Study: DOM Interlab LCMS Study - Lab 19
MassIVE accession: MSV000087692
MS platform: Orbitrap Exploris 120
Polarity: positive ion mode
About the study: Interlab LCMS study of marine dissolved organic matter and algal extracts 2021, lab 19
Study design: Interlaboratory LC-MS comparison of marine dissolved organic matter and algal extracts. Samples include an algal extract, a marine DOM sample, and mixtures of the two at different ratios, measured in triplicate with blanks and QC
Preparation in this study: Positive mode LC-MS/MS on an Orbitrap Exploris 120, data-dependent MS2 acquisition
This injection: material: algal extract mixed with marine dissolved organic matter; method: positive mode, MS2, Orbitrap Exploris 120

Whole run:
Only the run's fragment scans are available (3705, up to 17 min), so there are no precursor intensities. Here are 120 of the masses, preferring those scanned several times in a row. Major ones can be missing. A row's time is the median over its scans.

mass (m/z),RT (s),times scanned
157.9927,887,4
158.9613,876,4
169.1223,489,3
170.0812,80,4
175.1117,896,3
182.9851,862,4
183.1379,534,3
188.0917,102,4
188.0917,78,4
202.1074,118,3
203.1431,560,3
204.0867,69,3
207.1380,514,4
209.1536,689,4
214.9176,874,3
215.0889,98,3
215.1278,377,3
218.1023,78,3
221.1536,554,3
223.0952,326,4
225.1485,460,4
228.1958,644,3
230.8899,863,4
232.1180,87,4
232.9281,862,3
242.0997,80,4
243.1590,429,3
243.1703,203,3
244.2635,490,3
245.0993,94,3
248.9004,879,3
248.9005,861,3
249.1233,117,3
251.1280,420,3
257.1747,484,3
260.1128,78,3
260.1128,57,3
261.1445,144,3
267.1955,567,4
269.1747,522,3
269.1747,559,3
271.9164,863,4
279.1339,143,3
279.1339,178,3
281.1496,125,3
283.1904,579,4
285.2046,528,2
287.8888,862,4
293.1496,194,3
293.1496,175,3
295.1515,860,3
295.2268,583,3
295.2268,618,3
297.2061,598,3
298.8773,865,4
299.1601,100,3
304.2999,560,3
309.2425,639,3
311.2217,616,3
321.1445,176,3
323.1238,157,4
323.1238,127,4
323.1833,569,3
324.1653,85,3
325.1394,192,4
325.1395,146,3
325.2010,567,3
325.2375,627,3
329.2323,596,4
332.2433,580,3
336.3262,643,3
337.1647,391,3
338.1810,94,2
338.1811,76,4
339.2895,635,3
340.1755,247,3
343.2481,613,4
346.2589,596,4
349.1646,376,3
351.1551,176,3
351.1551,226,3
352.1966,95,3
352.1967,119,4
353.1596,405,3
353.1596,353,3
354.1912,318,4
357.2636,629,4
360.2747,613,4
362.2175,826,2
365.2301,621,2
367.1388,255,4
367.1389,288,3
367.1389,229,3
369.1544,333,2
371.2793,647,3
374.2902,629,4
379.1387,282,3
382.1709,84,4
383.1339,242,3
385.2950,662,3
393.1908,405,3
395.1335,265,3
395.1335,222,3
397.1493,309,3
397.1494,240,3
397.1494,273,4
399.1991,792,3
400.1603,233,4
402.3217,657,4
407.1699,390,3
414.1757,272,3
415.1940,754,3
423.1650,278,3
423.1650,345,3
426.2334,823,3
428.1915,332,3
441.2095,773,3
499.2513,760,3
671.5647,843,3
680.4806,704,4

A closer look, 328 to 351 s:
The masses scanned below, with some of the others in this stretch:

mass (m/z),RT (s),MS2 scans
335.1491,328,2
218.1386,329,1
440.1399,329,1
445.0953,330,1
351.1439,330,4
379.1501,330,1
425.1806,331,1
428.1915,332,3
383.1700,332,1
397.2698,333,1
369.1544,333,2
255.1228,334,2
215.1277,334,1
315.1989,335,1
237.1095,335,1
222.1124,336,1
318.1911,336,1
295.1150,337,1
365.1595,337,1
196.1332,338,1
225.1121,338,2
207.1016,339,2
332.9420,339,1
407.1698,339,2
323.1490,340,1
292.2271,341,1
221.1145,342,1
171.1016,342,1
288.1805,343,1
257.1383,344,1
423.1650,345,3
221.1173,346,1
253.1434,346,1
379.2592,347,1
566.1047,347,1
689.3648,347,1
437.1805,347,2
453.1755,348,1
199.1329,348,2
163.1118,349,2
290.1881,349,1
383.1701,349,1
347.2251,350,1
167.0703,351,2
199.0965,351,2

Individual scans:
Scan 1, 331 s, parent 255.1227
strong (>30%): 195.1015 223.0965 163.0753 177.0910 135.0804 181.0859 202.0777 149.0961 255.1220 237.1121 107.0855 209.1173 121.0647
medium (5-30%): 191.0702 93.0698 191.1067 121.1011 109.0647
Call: Likely formula C13H18O5 ([M+H]+, ion C13H19O5+).
Peak formulas, by exact mass: 93.0698 C7H9+ | 107.0855 C8H11+ | 109.0647 C7H9O+ | 121.0647 C8H9O+ | 135.0804 C9H11O+ | 149.0961 C10H13O+ | 163.0753 C10H11O2+ | 177.0910 C11H13O2+ | 181.0859 C10H13O3+ | 191.0702 C11H11O3+ | 191.1067 C12H15O2+ | 195.1015 C11H15O3+ | 209.1173 C12H17O3+ | 223.0965 C12H15O4+ | 237.1121 C13H17O4+ | 255.1220 C13H19O5+ (precursor)

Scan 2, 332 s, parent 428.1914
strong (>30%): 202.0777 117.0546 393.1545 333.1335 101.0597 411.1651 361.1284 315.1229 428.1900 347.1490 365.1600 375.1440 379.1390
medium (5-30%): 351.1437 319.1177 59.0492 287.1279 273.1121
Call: Likely formula C20H26O9 ([M+NH4]+, ion C20H30NO9+).
Peak formulas, by exact mass: 59.0492 C3H7O+ | 101.0597 C5H9O2+ | 117.0546 C5H9O3+ | 287.1279 C17H19O4+ | 315.1229 C18H19O5+ | 319.1177 C17H19O6+ | 333.1335 C18H21O6+ | 347.1490 C19H23O6+ | 351.1437 C18H23O7+ | 361.1284 C19H21O7+ | 365.1600 C19H25O7+ | 375.1440 C20H23O7+ | 379.1390 C19H23O8+ | 393.1545 C20H25O8+ | 411.1651 C20H27O9+ | 428.1900 C20H30NO9+ (precursor)

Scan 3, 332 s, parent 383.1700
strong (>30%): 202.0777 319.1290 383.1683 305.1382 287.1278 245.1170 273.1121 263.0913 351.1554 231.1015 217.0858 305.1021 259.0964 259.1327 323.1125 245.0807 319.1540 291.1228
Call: Likely formula C19H26O8 ([M+H]+, ion C19H27O8+).
Peak formulas, by exact mass: 217.0858 C13H13O3+ | 231.1015 C14H15O3+ | 245.1170 C15H17O3+ | 259.1327 C16H19O3+ | 263.0913 C14H15O5+ | 273.1121 C16H17O4+ | 287.1278 C17H19O4+ | 291.1228 C16H19O5+ | 305.1021 C16H17O6+ | 305.1382 C17H21O5+ | 319.1540 C18H23O5+ | 323.1125 C16H19O7+ | 383.1683 C19H27O8+ (precursor)

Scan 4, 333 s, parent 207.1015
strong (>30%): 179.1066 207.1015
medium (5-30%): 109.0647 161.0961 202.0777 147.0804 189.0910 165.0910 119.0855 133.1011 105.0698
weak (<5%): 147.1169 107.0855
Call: The ion is C12H15O3+.
Peak formulas, by exact mass: 105.0698 C8H9+ | 107.0855 C8H11+ | 109.0647 C7H9O+ | 119.0855 C9H11+ | 133.1011 C10H13+ | 147.0804 C10H11O+ | 161.0961 C11H13O+ | 165.0910 C10H13O2+ | 179.1066 C11H15O2+ | 189.0910 C12H13O2+ | 207.1015 C12H15O3+ (precursor)

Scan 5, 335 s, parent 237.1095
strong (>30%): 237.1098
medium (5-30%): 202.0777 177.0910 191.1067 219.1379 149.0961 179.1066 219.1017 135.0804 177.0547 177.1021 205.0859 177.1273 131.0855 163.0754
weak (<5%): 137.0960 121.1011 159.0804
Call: Likely formula C11H18O4 ([M+Na]+, ion C11H18NaO4+). Another ion of the same compound would help confirm this.
Peak formulas, by exact mass: 131.0855 C10H11+ | 135.0804 C9H11O+ | 137.0960 C9H13O+ | 149.0961 C10H13O+ | 159.0804 C11H11O+ | 163.0754 C10H11O2+ | 177.0910 C11H13O2+ | 179.1066 C11H15O2+ | 237.1098 C11H18NaO4+ (precursor)

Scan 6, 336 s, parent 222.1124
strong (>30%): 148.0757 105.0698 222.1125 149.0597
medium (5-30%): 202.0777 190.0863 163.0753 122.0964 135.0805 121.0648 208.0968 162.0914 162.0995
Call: Likely formula C12H15NO3 ([M+H]+, ion C12H16NO3+).
Peak formulas, by exact mass: 105.0698 C8H9+ | 121.0648 C8H9O+ | 122.0964 C8H12N+ | 135.0805 C9H11O+ | 148.0757 C9H10NO+ | 149.0597 C9H9O2+ | 162.0914 C10H12NO+ | 163.0753 C10H11O2+ | 190.0863 C11H12NO2+ | 208.0968 C11H14NO3+ | 222.1125 C12H16NO3+ (precursor)

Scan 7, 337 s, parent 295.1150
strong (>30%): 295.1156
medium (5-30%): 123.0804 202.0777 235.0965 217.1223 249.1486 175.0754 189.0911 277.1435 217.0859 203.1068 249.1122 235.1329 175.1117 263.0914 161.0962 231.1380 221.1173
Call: The ion is C13H20NaO6+. Another ion of the same compound would help confirm this.
Peak formulas, by exact mass: 161.0962 C11H13O+ | 175.0754 C11H11O2+ | 175.1117 C12H15O+ | 189.0911 C12H13O2+ | 203.1068 C13H15O2+ | 217.0859 C13H13O3+ | 221.1173 C13H17O3+ | 235.0965 C13H15O4+ | 295.1156 C13H20NaO6+ (precursor)

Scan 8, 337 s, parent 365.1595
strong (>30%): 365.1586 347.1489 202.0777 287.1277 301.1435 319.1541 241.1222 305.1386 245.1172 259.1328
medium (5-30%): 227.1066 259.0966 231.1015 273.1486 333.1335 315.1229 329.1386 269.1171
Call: The ion is C19H25O7+.
Peak formulas, by exact mass: 227.1066 C15H15O2+ | 231.1015 C14H15O3+ | 241.1222 C16H17O2+ | 245.1172 C15H17O3+ | 259.0966 C15H15O4+ | 259.1328 C16H19O3+ | 269.1171 C17H17O3+ | 273.1486 C17H21O3+ | 287.1277 C17H19O4+ | 301.1435 C18H21O4+ | 305.1386 C17H21O5+ | 315.1229 C18H19O5+ | 319.1541 C18H23O5+ | 329.1386 C19H21O5+ | 333.1335 C18H21O6+ | 347.1489 C19H23O6+ | 365.1586 C19H25O7+ (precursor)

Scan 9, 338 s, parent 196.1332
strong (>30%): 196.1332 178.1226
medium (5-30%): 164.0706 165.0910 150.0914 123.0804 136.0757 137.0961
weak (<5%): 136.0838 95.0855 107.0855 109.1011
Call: The ion is C11H18NO2+.
Peak formulas, by exact mass: 95.0855 C7H11+ | 107.0855 C8H11+ | 109.1011 C8H13+ | 136.0757 C8H10NO+ | 137.0961 C9H13O+ | 150.0914 C9H12NO+ | 165.0910 C10H13O2+ | 178.1226 C11H16NO+ | 196.1332 C11H18NO2+ (precursor)

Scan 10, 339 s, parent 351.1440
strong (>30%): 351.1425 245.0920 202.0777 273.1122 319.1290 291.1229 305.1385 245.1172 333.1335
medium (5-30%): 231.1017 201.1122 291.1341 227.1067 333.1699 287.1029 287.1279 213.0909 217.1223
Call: Likely formula C18H22O7 ([M+H]+, ion C18H23O7+).
Peak formulas, by exact mass: 201.1122 C10H17O4+ | 213.0909 C14H13O2+ | 217.1223 C14H17O2+ | 227.1067 C15H15O2+ | 231.1017 C14H15O3+ | 245.1172 C15H17O3+ | 273.1122 C16H17O4+ | 287.1279 C17H19O4+ | 291.1229 C16H19O5+ | 305.1385 C17H21O5+ | 333.1335 C18H21O6+ | 351.1425 C18H23O7+ (precursor)

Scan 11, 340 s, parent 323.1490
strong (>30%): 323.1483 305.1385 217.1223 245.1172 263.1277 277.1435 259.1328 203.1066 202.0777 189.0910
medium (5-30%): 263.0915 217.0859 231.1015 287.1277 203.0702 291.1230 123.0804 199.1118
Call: The ion is C17H23O6+.
Peak formulas, by exact mass: 189.0910 C12H13O2+ | 199.1118 C14H15O+ | 203.0702 C12H11O3+ | 203.1066 C13H15O2+ | 217.0859 C13H13O3+ | 217.1223 C14H17O2+ | 231.1015 C14H15O3+ | 245.1172 C15H17O3+ | 259.1328 C16H19O3+ | 263.0915 C14H15O5+ | 263.1277 C15H19O4+ | 277.1435 C16H21O4+ | 287.1277 C17H19O4+ | 291.1230 C16H19O5+ | 305.1385 C17H21O5+ | 323.1483 C17H23O6+ (precursor)

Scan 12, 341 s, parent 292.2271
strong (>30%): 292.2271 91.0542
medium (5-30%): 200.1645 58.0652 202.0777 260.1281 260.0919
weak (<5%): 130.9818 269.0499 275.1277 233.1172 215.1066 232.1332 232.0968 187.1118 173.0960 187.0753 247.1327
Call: Likely formula C18H30NO2 ([M]+, ion C18H30NO2+).
Ranked candidates for C18H30NO2 [M]+: C[N+](C)(CCCCCCCCC(=O)O)Cc1ccccc1 (in silico) (16%) | other (84%)
Peak formulas, by exact mass: 58.0652 C3H8N+ | 91.0542 C7H7+ | 200.1645 C11H22NO2+ | 292.2271 C18H30NO2+ (precursor)

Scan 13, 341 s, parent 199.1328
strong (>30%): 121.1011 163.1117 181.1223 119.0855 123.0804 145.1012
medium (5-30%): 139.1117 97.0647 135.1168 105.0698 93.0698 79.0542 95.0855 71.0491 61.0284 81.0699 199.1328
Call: Likely formula C11H18O3 ([M+H]+, ion C11H19O3+).
Peak formulas, by exact mass: 61.0284 C2H5O2+ | 71.0491 C4H7O+ | 79.0542 C6H7+ | 81.0699 C6H9+ | 93.0698 C7H9+ | 95.0855 C7H11+ | 97.0647 C6H9O+ | 105.0698 C8H9+ | 119.0855 C9H11+ | 135.1168 C10H15+ | 139.1117 C9H15O+ | 145.1012 C11H13+ | 163.1117 C11H15O+ | 181.1223 C11H17O2+ | 199.1328 C11H19O3+ (precursor)

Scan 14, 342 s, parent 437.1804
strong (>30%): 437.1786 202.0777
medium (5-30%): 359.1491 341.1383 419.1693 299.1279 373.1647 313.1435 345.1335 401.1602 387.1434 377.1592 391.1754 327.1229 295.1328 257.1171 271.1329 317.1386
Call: Likely formula C22H28O9 ([M+H]+, ion C22H29O9+).
Peak formulas, by exact mass: 257.1171 C16H17O3+ | 271.1329 C17H19O3+ | 295.1328 C19H19O3+ | 299.1279 C18H19O4+ | 313.1435 C19H21O4+ | 317.1386 C18H21O5+ | 327.1229 C19H19O5+ | 341.1383 C20H21O5+ | 345.1335 C19H21O6+ | 359.1491 C20H23O6+ | 373.1647 C21H25O6+ | 377.1592 C20H25O7+ | 387.1434 C21H23O7+ | 391.1754 C21H27O7+ | 401.1602 C22H25O7+ | 419.1693 C22H27O8+ | 437.1786 C22H29O9+ (precursor)

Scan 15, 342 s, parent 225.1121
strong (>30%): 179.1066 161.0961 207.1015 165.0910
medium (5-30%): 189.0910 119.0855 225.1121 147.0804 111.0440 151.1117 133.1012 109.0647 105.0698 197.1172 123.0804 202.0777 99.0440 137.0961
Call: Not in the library, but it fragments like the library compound (CC(C(=O)O)=C1CCC2(C)CCC(O)C(C)C2C1=O) offset by -42.0470 = -C3H6. That gives C12H16O4 ([M+H]+). The link is tentative.
Peak formulas, by exact mass: 105.0698 C8H9+ | 109.0647 C7H9O+ | 119.0855 C9H11+ | 133.1012 C10H13+ | 137.0961 C9H13O+ | 147.0804 C10H11O+ | 151.1117 C10H15O+ | 161.0961 C11H13O+ | 165.0910 C10H13O2+ | 179.1066 C11H15O2+ | 189.0910 C12H13O2+ | 207.1015 C12H15O3+ | 225.1121 C12H17O4+ (precursor)

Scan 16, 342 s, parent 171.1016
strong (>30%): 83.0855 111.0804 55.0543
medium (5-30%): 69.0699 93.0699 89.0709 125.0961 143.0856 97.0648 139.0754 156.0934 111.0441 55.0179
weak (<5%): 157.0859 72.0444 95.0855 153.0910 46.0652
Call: The ion is C9H15O3+.
Peak formulas, by exact mass: 55.0179 C3H3O+ | 55.0543 C4H7+ | 69.0699 C5H9+ | 83.0855 C6H11+ | 93.0699 C7H9+ | 95.0855 C7H11+ | 97.0648 C6H9O+ | 111.0441 C6H7O2+ | 111.0804 C7H11O+ | 125.0961 C8H13O+ | 139.0754 C8H11O2+ | 153.0910 C9H13O2+ | 157.0859 C8H13O3+

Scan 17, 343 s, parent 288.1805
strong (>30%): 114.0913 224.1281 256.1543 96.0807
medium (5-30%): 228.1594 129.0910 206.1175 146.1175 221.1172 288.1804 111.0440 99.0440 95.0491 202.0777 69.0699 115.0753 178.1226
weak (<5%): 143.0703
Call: Likely formula C14H25NO5 ([M+H]+, ion C14H26NO5+). Class: Fatty Acyls.
Ranked candidates for C14H25NO5 [M+H]+: COC(=O)CCCCCNC(=O)CCCCCC(=O)O (in silico) (10%) | COC(=O)CCCCCNC(=O)CCCCC(=O)OC (in silico) (5%) | other (85%)
Peak formulas, by exact mass: 69.0699 C5H9+ | 95.0491 C6H7O+ | 96.0807 C6H10N+ | 99.0440 C5H7O2+ | 111.0440 C6H7O2+ | 114.0913 C6H12NO+ | 115.0753 C6H11O2+ | 129.0910 C7H13O2+ | 143.0703 C7H11O3+ | 146.1175 C7H16NO2+ | 178.1226 C11H16NO+ | 206.1175 C12H16NO2+ | 221.1172 C13H17O3+ | 224.1281 C12H18NO3+ | 228.1594 C12H22NO3+ | 256.1543 C13H22NO4+ | 288.1804 C14H26NO5+ (precursor)

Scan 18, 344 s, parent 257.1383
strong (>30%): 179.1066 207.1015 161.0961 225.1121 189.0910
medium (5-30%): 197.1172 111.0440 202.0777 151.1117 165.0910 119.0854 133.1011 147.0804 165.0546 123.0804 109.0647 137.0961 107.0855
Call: Likely formula C13H20O5 ([M+H]+, ion C13H21O5+).
Peak formulas, by exact mass: 107.0855 C8H11+ | 109.0647 C7H9O+ | 111.0440 C6H7O2+ | 119.0854 C9H11+ | 133.1011 C10H13+ | 137.0961 C9H13O+ | 147.0804 C10H11O+ | 151.1117 C10H15O+ | 161.0961 C11H13O+ | 165.0910 C10H13O2+ | 179.1066 C11H15O2+ | 189.0910 C12H13O2+ | 197.1172 C11H17O3+ | 207.1015 C12H15O3+ | 225.1121 C12H17O4+

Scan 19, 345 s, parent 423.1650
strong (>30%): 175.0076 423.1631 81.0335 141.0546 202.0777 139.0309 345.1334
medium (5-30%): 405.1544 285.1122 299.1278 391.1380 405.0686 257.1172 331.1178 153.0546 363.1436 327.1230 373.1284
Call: Likely formula C21H26O9 ([M+H]+, ion C21H27O9+).
Peak formulas, by exact mass: 81.0335 C5H5O+ | 141.0546 C7H9O3+ | 153.0546 C8H9O3+ | 257.1172 C16H17O3+ | 285.1122 C17H17O4+ | 299.1278 C18H19O4+ | 327.1230 C19H19O5+ | 331.1178 C18H19O6+ | 345.1334 C19H21O6+ | 363.1436 C19H23O7+ | 373.1284 C20H21O7+ | 391.1380 C20H23O8+ | 405.1544 C21H25O8+ | 423.1631 C21H27O9+ (precursor)

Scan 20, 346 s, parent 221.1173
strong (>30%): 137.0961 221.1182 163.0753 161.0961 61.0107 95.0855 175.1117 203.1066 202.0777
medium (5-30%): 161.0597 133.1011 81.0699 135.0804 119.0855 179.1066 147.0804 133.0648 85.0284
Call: The ion is C13H17O3+.
Peak formulas, by exact mass: 81.0699 C6H9+ | 85.0284 C4H5O2+ | 95.0855 C7H11+ | 119.0855 C9H11+ | 133.0648 C9H9O+ | 133.1011 C10H13+ | 135.0804 C9H11O+ | 137.0961 C9H13O+ | 147.0804 C10H11O+ | 161.0597 C10H9O2+ | 161.0961 C11H13O+ | 163.0753 C10H11O2+ | 175.1117 C12H15O+ | 179.1066 C11H15O2+ | 203.1066 C13H15O2+ | 221.1182 C13H17O3+ (precursor)

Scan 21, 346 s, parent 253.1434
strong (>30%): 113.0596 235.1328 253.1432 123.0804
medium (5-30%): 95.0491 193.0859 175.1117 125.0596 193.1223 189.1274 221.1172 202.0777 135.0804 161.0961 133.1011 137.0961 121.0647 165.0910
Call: The ion is C14H21O4+.
Peak formulas, by exact mass: 95.0491 C6H7O+ | 113.0596 C6H9O2+ | 121.0647 C8H9O+ | 125.0596 C7H9O2+ | 133.1011 C10H13+ | 135.0804 C9H11O+ | 137.0961 C9H13O+ | 161.0961 C11H13O+ | 165.0910 C10H13O2+ | 175.1117 C12H15O+ | 189.1274 C13H17O+ | 193.0859 C11H13O3+ | 193.1223 C12H17O2+ | 221.1172 C13H17O3+ | 235.1328 C14H19O3+ | 253.1432 C14H21O4+ (precursor)

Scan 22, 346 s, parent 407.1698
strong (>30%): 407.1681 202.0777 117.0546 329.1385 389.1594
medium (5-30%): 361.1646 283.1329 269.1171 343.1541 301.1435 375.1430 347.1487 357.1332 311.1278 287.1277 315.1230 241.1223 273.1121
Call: Likely formula C21H26O8 ([M+H]+, ion C21H27O8+).
Peak formulas, by exact mass: 117.0546 C5H9O3+ | 241.1223 C16H17O2+ | 269.1171 C17H17O3+ | 273.1121 C16H17O4+ | 283.1329 C18H19O3+ | 287.1277 C17H19O4+ | 301.1435 C18H21O4+ | 311.1278 C19H19O4+ | 315.1230 C18H19O5+ | 329.1385 C19H21O5+ | 343.1541 C20H23O5+ | 347.1487 C19H23O6+ | 357.1332 C20H21O6+ | 361.1646 C20H25O6+ | 375.1430 C20H23O7+ | 389.1594 C21H25O7+ | 407.1681 C21H27O8+ (precursor)

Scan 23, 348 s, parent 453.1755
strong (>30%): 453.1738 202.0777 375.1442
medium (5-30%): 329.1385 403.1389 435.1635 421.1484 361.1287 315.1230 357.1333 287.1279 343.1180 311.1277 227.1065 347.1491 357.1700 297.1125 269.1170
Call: The ion is C22H29O10+.
Peak formulas, by exact mass: 227.1065 C15H15O2+ | 269.1170 C17H17O3+ | 287.1279 C17H19O4+ | 311.1277 C19H19O4+ | 315.1230 C18H19O5+ | 329.1385 C19H21O5+ | 343.1180 C19H19O6+ | 347.1491 C19H23O6+ | 357.1333 C20H21O6+ | 357.1700 C21H25O5+ | 361.1287 C19H21O7+ | 375.1442 C20H23O7+ | 403.1389 C21H23O8+ | 421.1484 C21H25O9+ | 435.1635 C22H27O9+ | 453.1738 C22H29O10+ (precursor)

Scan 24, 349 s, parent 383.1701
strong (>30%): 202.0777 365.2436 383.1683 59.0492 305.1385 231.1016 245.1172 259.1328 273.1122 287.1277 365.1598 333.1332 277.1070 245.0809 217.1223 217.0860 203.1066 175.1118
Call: Likely formula C19H26O8 ([M+H]+, ion C19H27O8+).
Peak formulas, by exact mass: 59.0492 C3H7O+ | 175.1118 C12H15O+ | 203.1066 C13H15O2+ | 217.0860 C13H13O3+ | 217.1223 C14H17O2+ | 231.1016 C14H15O3+ | 245.1172 C15H17O3+ | 259.1328 C16H19O3+ | 273.1122 C16H17O4+ | 277.1070 C15H17O5+ | 287.1277 C17H19O4+ | 305.1385 C17H21O5+ | 333.1332 C18H21O6+ | 365.1598 C19H25O7+ | 383.1683 C19H27O8+ (precursor)

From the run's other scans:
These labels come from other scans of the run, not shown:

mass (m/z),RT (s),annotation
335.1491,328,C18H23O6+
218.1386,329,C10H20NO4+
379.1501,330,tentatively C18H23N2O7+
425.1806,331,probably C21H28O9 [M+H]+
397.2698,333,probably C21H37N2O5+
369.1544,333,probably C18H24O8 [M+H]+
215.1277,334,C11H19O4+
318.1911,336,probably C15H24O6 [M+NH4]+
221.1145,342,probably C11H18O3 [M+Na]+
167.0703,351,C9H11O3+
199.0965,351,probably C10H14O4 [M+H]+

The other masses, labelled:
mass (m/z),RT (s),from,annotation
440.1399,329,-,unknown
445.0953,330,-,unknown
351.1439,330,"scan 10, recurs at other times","probably C18H22O7 [M+H]+ (perhaps background, or a peak's tail)"
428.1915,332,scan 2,probably C20H26O9 [M+NH4]+
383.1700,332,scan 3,probably C19H26O8 [M+H]+
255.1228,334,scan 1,probably C13H18O5 [M+H]+
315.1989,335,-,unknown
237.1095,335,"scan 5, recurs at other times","probably C11H18O4 [M+Na]+ (perhaps background, or a peak's tail)"
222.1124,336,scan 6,probably C12H15NO3 [M+H]+
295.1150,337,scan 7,probably C13H20NaO6+
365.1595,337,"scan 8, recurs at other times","C19H25O7+ (perhaps background, or a peak's tail)"
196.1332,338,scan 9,C11H18NO2+
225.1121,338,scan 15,probably C12H16O4 [M+H]+
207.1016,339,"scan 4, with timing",probably [M+H-H2O]+ of the molecule that gives 225.1121 (C12H16O4)
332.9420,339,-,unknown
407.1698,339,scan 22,probably C21H26O8 [M+H]+
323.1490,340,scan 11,C17H23O6+
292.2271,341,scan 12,probably C18H30NO2 [M]+
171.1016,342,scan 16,C9H15O3+
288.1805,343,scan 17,probably C14H25NO5 [M+H]+
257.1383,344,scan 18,probably C13H20O5 [M+H]+
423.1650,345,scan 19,probably C21H26O9 [M+H]+
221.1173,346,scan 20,C13H17O3+
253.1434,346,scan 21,C14H21O4+
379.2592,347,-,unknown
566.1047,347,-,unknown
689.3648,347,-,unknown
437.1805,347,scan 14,probably C22H28O9 [M+H]+
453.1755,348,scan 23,C22H29O10+
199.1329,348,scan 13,probably C11H18O3 [M+H]+
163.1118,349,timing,probably [M+H-2H2O]+ of the molecule that gives 199.1329 (C11H18O3)
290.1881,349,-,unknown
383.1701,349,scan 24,probably C19H26O8 [M+H]+
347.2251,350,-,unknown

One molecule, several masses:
- At 338 s, 2 masses probably come from one molecule, C12H16O4: 225.1121 [M+H]+ and 207.1016 [M+H-H2O]+.
- At 348 s, 2 masses probably come from one molecule, C11H18O3: 199.1329 [M+H]+ and 163.1118 [M+H-2H2O]+.